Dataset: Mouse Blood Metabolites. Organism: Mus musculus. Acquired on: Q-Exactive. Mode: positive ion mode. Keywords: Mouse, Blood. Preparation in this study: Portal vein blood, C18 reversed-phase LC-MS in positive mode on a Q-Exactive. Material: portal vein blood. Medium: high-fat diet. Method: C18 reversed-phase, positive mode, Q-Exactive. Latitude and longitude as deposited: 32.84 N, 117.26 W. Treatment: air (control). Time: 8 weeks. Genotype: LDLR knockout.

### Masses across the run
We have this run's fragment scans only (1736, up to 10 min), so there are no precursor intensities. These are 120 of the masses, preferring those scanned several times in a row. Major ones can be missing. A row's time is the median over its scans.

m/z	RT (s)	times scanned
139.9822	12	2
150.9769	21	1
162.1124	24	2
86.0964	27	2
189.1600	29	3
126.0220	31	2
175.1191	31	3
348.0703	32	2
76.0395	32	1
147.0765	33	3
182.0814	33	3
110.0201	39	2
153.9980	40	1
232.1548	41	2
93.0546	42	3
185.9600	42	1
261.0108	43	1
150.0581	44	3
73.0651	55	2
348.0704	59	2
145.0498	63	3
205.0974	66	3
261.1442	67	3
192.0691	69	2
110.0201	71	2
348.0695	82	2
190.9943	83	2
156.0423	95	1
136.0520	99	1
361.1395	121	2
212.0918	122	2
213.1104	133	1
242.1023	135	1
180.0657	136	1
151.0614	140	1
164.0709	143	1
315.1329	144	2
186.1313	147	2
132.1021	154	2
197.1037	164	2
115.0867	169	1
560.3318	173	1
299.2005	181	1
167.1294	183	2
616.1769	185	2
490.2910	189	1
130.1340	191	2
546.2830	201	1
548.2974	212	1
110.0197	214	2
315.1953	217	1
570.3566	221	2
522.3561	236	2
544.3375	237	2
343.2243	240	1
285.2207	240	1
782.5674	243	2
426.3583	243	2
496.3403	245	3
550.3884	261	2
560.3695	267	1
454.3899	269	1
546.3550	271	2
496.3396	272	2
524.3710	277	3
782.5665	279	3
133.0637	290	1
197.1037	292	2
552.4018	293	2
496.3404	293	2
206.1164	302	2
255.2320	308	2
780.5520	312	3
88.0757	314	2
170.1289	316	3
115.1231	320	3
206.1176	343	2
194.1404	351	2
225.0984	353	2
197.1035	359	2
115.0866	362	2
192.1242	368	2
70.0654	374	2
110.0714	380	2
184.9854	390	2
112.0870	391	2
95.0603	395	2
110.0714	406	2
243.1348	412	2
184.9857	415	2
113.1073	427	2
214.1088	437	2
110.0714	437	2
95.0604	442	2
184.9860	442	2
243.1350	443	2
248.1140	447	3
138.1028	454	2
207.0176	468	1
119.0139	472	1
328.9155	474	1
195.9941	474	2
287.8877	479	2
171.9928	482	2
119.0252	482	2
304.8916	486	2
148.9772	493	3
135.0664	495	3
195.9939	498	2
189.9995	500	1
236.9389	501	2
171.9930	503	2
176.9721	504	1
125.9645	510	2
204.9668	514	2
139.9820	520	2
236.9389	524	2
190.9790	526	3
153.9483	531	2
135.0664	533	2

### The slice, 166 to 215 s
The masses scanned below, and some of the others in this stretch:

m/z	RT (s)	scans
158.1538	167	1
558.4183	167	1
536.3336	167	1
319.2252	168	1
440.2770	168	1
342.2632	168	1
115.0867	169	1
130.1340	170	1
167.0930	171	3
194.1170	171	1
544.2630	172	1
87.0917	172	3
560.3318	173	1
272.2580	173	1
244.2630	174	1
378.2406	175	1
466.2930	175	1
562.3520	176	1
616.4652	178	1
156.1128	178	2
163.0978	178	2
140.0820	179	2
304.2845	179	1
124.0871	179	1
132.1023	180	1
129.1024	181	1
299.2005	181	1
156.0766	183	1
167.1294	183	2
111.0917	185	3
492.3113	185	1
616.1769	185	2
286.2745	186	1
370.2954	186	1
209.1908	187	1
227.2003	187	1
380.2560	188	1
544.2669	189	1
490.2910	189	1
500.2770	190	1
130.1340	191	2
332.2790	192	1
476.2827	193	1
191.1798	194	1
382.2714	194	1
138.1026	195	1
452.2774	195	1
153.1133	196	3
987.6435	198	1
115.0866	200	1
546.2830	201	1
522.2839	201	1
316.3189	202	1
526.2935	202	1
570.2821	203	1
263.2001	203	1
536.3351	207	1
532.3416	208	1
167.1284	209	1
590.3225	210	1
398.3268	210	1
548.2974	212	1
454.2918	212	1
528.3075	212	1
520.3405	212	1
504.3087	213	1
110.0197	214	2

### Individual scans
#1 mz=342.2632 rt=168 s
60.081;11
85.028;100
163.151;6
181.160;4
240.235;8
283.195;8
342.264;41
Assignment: Ion formula probably C19H36NO4+.
Peaks: 342.264: C19H36NO4+ precursor; 181.160: C12H21O+; 85.028: C4H5O2+; 60.081: C3H10N+

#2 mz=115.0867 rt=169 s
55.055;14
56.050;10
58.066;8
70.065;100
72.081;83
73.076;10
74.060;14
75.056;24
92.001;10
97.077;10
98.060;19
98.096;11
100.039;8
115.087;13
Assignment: The ion is C5H11N2O+.
Peaks: 115.087: C5H11N2O+ precursor; 98.060: C5H8NO+; 97.077: C5H9N2+; 75.056: C2H7N2O+; 74.060: C3H8NO+; 73.076: C3H9N2+; 72.081: C4H10N+; 70.065: C4H8N+; 58.066: C3H8N+; 56.050: C3H6N+; 55.055: C4H7+

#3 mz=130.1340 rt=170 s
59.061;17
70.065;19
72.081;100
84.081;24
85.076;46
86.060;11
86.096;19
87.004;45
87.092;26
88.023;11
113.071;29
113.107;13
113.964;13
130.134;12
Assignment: C6H16N3+; most likely C6H15N3 as [M+H]+. No structure assigned.
Chance of each structure for C6H15N3 [M+H]+: N=CCNCCCCN (in silico): 17%; something else: 83%
Peaks: 130.134: C6H16N3+ precursor; 113.107: C6H13N2+; 87.092: C4H11N2+; 86.096: C5H12N+; 85.076: C4H9N2+; 84.081: C5H10N+; 72.081: C4H10N+; 70.065: C4H8N+; 59.061: C2H7N2+

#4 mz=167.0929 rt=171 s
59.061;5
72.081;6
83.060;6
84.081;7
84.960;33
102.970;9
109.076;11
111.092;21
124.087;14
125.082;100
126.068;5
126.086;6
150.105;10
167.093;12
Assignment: C7H11N4O+; most likely C7H10N4O as [M+H]+. No structure assigned.
Chance of each structure for C7H10N4O [M+H]+: CC(=O)Nc1nnc(C)c(C)n1 (in silico): 7%; CC(=O)Nc1nc(C)nc(C)n1 (in silico): 4%; something else: 89%
Peaks: 167.093: C7H11N4O+ precursor; 125.082: C5H9N4+; 124.087: C6H10N3+; 111.092: C6H11N2+; 109.076: C6H9N2+; 84.081: C5H10N+; 83.060: C4H7N2+; 72.081: C4H10N+; 59.061: C2H7N2+

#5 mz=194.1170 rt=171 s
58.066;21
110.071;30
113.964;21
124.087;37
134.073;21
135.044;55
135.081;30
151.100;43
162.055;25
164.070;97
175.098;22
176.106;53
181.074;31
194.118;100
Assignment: Ion formula probably C11H16NO2+.
Chance of each structure for C11H15NO2 [M+H]+: Methedrone, CNC(C)C(=O)c1ccc(OC)cc1: 17%; 2-amino-1-(4-methoxyphenyl)butan-1-one, CCC(N)C(=O)c1ccc(OC)cc1: 7%; something else: 76%
Peaks: 194.118: C11H16NO2+ precursor; 176.106: C11H14NO+; 164.070: C9H10NO2+; 135.081: C9H11O+; 135.044: C8H7O2+; 58.066: C3H8N+

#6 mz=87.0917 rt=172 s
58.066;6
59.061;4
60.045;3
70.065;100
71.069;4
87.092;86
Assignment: The ion is C4H11N2+. May be an in-source fragment.
Peaks: 87.092: C4H11N2+ precursor; 70.065: C4H8N+; 59.061: C2H7N2+; 58.066: C3H8N+

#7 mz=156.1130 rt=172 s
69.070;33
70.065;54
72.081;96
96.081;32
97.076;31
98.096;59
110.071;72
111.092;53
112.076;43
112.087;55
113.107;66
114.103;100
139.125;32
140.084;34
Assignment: The ion is C7H14N3O+.
Peaks: 114.103: C5H12N3+; 113.107: C6H13N2+; 112.087: C5H10N3+; 112.076: C6H10NO+; 111.092: C6H11N2+; 110.071: C5H8N3+; 98.096: C6H12N+; 97.076: C5H9N2+; 96.081: C6H10N+; 72.081: C4H10N+; 70.065: C4H8N+; 69.070: C5H9+

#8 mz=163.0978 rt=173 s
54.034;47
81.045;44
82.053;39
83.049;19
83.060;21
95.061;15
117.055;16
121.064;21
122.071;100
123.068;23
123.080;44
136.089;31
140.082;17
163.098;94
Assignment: The ion is C8H11N4+.
Peaks: 163.098: C8H11N4+ precursor; 122.071: C6H8N3+; 95.061: C5H7N2+; 83.060: C4H7N2+; 81.045: C4H5N2+; 54.034: C3H4N+

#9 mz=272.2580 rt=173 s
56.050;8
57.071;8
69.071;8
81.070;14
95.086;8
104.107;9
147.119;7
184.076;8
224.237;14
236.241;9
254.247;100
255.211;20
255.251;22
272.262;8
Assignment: The ion is C16H34NO2+.
Chance of each structure for C16H33NO2 [M+H]+: 9-hydroxyhexadecanamide, CCCCCCCC(O)CCCCCCCC(N)=O: 15%; 3-dehydrohexadecasphinganine, CCCCCCCCCCCCCC(=O)C(N)CO: 11%; something else: 74%
Peaks: 254.247: C16H32NO+; 224.237: C15H30N+; 104.107: C5H14NO+; 95.086: C7H11+; 81.070: C6H9+; 69.071: C5H9+; 57.071: C4H9+; 56.050: C3H6N+

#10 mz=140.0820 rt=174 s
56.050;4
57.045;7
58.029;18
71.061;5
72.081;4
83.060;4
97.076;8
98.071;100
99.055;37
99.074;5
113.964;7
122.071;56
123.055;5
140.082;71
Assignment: The ion is C6H10N3O+. Class: Organonitrogen compounds.
Peaks: 140.082: C6H10N3O+ precursor; 123.055: C6H7N2O+; 122.071: C6H8N3+; 99.055: C4H7N2O+; 98.071: C4H8N3+; 97.076: C5H9N2+; 83.060: C4H7N2+; 72.081: C4H10N+; 71.061: C3H7N2+; 58.029: C2H4NO+; 57.045: C2H5N2+; 56.050: C3H6N+

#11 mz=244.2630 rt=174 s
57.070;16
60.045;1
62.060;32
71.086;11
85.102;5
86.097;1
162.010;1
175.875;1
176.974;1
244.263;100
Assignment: C15H34NO+; most likely C15H33NO as [M+H]+. No structure assigned.
Chance of each structure for C15H33NO [M+H]+: 2-(tridecan-2-ylamino)ethanol, CCCCCCCCCCCC(C)NCCO: 16%; something else: 84%
Peaks: 244.263: C15H34NO+ precursor; 86.097: C5H12N+; 85.102: C6H13+; 71.086: C5H11+; 62.060: C2H8NO+; 57.070: C4H9+

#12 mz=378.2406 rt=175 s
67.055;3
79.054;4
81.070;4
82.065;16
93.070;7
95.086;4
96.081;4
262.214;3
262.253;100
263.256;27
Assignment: The ion is C18H37NO5P+.

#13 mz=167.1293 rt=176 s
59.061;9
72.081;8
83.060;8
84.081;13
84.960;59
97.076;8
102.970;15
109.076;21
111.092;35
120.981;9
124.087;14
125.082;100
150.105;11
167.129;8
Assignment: The ion is C8H15N4+.
Peaks: 167.129: C8H15N4+ precursor; 125.082: C5H9N4+; 124.087: C6H10N3+; 111.092: C6H11N2+; 109.076: C6H9N2+; 97.076: C5H9N2+; 84.081: C5H10N+; 83.060: C4H7N2+; 72.081: C4H10N+; 59.061: C2H7N2+

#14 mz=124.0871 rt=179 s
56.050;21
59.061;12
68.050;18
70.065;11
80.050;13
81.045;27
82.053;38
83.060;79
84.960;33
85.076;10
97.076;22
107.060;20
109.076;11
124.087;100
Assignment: The ion is C6H10N3+.
Peaks: 124.087: C6H10N3+ precursor; 107.060: C6H7N2+; 97.076: C5H9N2+; 85.076: C4H9N2+; 83.060: C4H7N2+; 81.045: C4H5N2+; 80.050: C5H6N+; 70.065: C4H8N+; 68.050: C4H6N+; 59.061: C2H7N2+; 56.050: C3H6N+

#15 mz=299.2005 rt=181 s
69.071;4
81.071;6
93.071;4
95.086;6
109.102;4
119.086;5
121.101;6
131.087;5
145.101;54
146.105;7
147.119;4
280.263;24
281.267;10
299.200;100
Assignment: The ion is C20H27O2+.
Chance of each structure: CC(C)(O)c1ccc2c(c1)CCC1C(C)(C(=O)O)CCCC21C as [M+H-H2O]+: 24%; C=CCc1ccc2c(c1)CCC1C(C)(C(=O)O)CCCC21C as [M+H]+: 5%; 3,4-didehydroretinoic acid, CC(C=CC1=C(C)C=CCC1(C)C)=CC=CC(C)=CC(=O)O as [M+H]+: 4%; something else: 67%
Peaks: 299.200: C20H27O2+ precursor; 145.101: C11H13+; 121.101: C9H13+; 119.086: C9H11+; 109.102: C8H13+; 95.086: C7H11+; 93.071: C7H9+; 81.071: C6H9+; 69.071: C5H9+

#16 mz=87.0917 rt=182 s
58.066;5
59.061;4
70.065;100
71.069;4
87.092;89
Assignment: The ion is C4H11N2+.
Peaks: 87.092: C4H11N2+ precursor; 70.065: C4H8N+; 58.066: C3H8N+

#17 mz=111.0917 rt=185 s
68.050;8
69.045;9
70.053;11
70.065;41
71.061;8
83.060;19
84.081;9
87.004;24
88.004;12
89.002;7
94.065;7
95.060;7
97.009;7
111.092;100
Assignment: The ion is C6H11N2+.
Peaks: 111.092: C6H11N2+ precursor; 95.060: C5H7N2+; 94.065: C6H8N+; 84.081: C5H10N+; 83.060: C4H7N2+; 71.061: C3H7N2+; 70.065: C4H8N+; 69.045: C3H5N2+; 68.050: C4H6N+

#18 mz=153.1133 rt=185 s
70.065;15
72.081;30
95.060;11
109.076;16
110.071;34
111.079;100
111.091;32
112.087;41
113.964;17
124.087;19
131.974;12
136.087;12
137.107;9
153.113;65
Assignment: The ion is C7H13N4+.
Peaks: 153.113: C7H13N4+ precursor; 136.087: C7H10N3+; 124.087: C6H10N3+; 112.087: C5H10N3+; 111.091: C6H11N2+; 110.071: C5H8N3+; 109.076: C6H9N2+; 95.060: C5H7N2+; 72.081: C4H10N+; 70.065: C4H8N+

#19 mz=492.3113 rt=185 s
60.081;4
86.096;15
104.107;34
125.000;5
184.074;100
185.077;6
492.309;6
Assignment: A weak lead: LPC 16:2, C24H46NO7P, [M+H]+.
Peaks: 492.309: C24H47NO7P+ precursor; 184.074: C5H15NO4P+; 125.000: C2H6O4P+; 104.107: C5H14NO+; 86.096: C5H12N+; 60.081: C3H10N+

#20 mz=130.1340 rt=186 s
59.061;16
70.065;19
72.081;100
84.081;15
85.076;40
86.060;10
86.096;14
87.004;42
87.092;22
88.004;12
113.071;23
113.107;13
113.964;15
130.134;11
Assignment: C6H16N3+; most likely C6H15N3 as [M+H]+. No structure assigned.
Chance of each structure for C6H15N3 [M+H]+: N=CCNCCCCN (in silico): 17%; something else: 83%
Peaks: 130.134: C6H16N3+ precursor; 113.107: C6H13N2+; 87.092: C4H11N2+; 86.096: C5H12N+; 85.076: C4H9N2+; 84.081: C5H10N+; 72.081: C4H10N+; 70.065: C4H8N+; 59.061: C2H7N2+

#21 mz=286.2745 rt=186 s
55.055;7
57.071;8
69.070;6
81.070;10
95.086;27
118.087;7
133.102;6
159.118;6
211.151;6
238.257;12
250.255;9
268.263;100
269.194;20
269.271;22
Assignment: C17H36NO2+; most likely C17H35NO2 as [M+H]+. No structure assigned.
Chance of each structure for C17H35NO2 [M+H]+: 3-dehydro-15-methylhexadecasphinganine, CC(C)CCCCCCCCCCCC(=O)C(N)CO: 13%; something else: 87%
Peaks: 268.263: C17H34NO+; 250.255: C17H32N+; 133.102: C10H13+; 118.087: C5H12NO2+; 95.086: C7H11+; 81.070: C6H9+; 69.070: C5H9+; 57.071: C4H9+; 55.055: C4H7+

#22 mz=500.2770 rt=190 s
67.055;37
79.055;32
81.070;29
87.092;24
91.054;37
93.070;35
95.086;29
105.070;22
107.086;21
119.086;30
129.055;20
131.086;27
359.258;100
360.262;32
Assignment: The ion is C25H43NO7P+.
Peaks: 359.258: C23H35O3+; 131.086: C10H11+; 129.055: C6H9O3+; 119.086: C9H11+; 107.086: C8H11+; 105.070: C8H9+; 95.086: C7H11+; 93.070: C7H9+; 91.054: C7H7+; 81.070: C6H9+; 79.055: C6H7+; 67.055: C5H7+

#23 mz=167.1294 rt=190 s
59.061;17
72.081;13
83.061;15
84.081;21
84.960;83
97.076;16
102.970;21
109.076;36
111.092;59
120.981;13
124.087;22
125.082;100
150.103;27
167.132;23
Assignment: The ion is C8H15N4+.
Peaks: 150.103: C8H12N3+; 125.082: C5H9N4+; 124.087: C6H10N3+; 111.092: C6H11N2+; 109.076: C6H9N2+; 97.076: C5H9N2+; 84.081: C5H10N+; 83.061: C4H7N2+; 72.081: C4H10N+; 59.061: C2H7N2+

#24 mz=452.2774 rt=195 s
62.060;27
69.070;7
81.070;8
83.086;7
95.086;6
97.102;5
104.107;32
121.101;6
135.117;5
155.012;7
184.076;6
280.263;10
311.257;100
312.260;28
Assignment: The ion is C21H43NO7P+.
Peaks: 311.257: C19H35O3+; 280.263: C18H34NO+; 184.076: C12H10NO+; 135.117: C10H15+; 121.101: C9H13+; 104.107: C5H14NO+; 97.102: C7H13+; 95.086: C7H11+; 83.086: C6H11+; 81.070: C6H9+; 69.070: C5H9+; 62.060: C2H8NO+

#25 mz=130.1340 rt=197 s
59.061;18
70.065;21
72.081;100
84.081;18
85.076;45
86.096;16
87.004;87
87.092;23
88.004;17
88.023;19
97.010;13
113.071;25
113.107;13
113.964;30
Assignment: C6H16N3+; most likely C6H15N3 as [M+H]+. No structure assigned.
Chance of each structure for C6H15N3 [M+H]+: N=CCNCCCCN (in silico): 17%; something else: 83%
Peaks: 113.107: C6H13N2+; 87.092: C4H11N2+; 86.096: C5H12N+; 85.076: C4H9N2+; 84.081: C5H10N+; 72.081: C4H10N+; 70.065: C4H8N+; 59.061: C2H7N2+

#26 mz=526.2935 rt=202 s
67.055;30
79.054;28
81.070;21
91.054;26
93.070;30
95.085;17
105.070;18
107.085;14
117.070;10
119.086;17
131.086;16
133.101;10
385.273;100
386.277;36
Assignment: The ion is C27H45NO7P+. Class: Glycerophospholipids.
Peaks: 385.273: C25H37O3+; 133.101: C10H13+; 131.086: C10H11+; 119.086: C9H11+; 117.070: C9H9+; 107.085: C8H11+; 105.070: C8H9+; 95.085: C7H11+; 93.070: C7H9+; 91.054: C7H7+; 81.070: C6H9+; 79.054: C6H7+; 67.055: C5H7+

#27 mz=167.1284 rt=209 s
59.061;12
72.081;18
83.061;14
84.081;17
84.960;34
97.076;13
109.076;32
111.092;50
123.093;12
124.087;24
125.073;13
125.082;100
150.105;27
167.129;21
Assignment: The ion is C8H15N4+.
Peaks: 167.129: C8H15N4+ precursor; 125.082: C5H9N4+; 124.087: C6H10N3+; 111.092: C6H11N2+; 109.076: C6H9N2+; 97.076: C5H9N2+; 84.081: C5H10N+; 83.061: C4H7N2+; 72.081: C4H10N+; 59.061: C2H7N2+

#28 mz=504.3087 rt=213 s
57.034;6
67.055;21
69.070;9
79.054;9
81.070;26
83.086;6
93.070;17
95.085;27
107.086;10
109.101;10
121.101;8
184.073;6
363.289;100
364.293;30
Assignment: The ion is C25H47NO7P+.
Peaks: 363.289: C23H39O3+; 184.073: C5H15NO4P+; 121.101: C9H13+; 109.101: C8H13+; 107.086: C8H11+; 95.085: C7H11+; 93.070: C7H9+; 83.086: C6H11+; 81.070: C6H9+; 79.054: C6H7+; 69.070: C5H9+; 67.055: C5H7+; 57.034: C3H5O+

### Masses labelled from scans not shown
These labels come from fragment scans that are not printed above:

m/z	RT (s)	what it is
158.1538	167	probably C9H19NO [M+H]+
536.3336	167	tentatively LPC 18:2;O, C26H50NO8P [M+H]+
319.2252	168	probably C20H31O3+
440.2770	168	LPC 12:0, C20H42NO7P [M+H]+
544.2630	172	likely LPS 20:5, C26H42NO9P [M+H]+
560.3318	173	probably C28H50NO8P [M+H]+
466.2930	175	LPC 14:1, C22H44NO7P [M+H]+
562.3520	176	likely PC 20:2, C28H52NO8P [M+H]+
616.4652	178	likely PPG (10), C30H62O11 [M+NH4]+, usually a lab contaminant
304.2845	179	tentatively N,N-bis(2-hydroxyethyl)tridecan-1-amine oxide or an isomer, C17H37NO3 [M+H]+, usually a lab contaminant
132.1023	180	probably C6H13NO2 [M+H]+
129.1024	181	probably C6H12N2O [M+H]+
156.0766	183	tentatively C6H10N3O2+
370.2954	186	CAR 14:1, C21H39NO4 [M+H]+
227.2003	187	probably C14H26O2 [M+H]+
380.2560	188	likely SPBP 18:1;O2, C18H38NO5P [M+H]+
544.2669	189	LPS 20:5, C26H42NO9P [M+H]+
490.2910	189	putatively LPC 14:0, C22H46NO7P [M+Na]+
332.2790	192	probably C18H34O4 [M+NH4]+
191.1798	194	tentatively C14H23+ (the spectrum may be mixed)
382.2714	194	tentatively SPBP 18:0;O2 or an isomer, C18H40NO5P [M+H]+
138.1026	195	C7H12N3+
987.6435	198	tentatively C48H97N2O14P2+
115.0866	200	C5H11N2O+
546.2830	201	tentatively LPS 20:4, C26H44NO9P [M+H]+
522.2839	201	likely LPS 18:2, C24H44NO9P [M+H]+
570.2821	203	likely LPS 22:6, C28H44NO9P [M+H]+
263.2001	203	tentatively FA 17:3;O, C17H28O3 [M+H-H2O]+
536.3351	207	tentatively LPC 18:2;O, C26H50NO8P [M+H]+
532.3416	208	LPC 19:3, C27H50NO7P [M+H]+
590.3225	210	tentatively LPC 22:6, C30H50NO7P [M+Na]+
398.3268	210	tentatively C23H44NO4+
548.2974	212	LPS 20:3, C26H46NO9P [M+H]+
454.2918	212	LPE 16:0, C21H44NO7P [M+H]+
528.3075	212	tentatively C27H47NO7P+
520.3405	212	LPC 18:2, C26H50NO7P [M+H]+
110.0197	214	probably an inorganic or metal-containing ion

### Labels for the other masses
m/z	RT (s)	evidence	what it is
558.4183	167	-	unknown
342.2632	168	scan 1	tentatively C19H36NO4+
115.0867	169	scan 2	C5H11N2O+
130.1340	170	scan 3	probably C6H15N3 [M+H]+
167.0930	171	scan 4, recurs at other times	probably C7H10N4O [M+H]+ (perhaps background, or a peak's tail)
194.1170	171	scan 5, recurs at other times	tentatively C11H16NO2+ (perhaps background, or a peak's tail)
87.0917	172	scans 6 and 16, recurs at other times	C4H11N2+ (perhaps background, or a peak's tail)
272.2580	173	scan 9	C16H34NO2+
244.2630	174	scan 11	probably C15H33NO [M+H]+
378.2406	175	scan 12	probably C18H37NO5P+
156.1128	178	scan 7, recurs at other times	C7H14N3O+ (perhaps background, or a peak's tail)
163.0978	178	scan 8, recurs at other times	C8H11N4+ (perhaps background, or a peak's tail)
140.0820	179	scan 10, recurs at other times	C6H10N3O+ (perhaps background, or a peak's tail)
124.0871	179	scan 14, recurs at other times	C6H10N3+ (perhaps background, or a peak's tail)
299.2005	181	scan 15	C20H27O2+
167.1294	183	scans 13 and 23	C8H15N4+
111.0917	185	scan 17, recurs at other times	C6H11N2+ (perhaps background, or a peak's tail)
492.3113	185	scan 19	tentatively LPC 16:2, C24H46NO7P [M+H]+
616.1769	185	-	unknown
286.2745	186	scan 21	probably C17H35NO2 [M+H]+
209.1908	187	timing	probably [M+H-H2O]+ of the molecule that gives 227.2003 (C14H26O2)
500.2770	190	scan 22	C25H43NO7P+
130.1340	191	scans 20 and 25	probably C6H15N3 [M+H]+
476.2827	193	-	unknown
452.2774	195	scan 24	C21H43NO7P+
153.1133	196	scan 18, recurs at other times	C7H13N4+ (perhaps background, or a peak's tail)
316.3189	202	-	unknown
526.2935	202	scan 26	C27H45NO7P+
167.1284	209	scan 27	C8H15N4+
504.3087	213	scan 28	C25H47NO7P+

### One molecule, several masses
- At 187 s, 2 masses probably come from one molecule, C14H26O2: 227.2003 [M+H]+ and 209.1908 [M+H-H2O]+.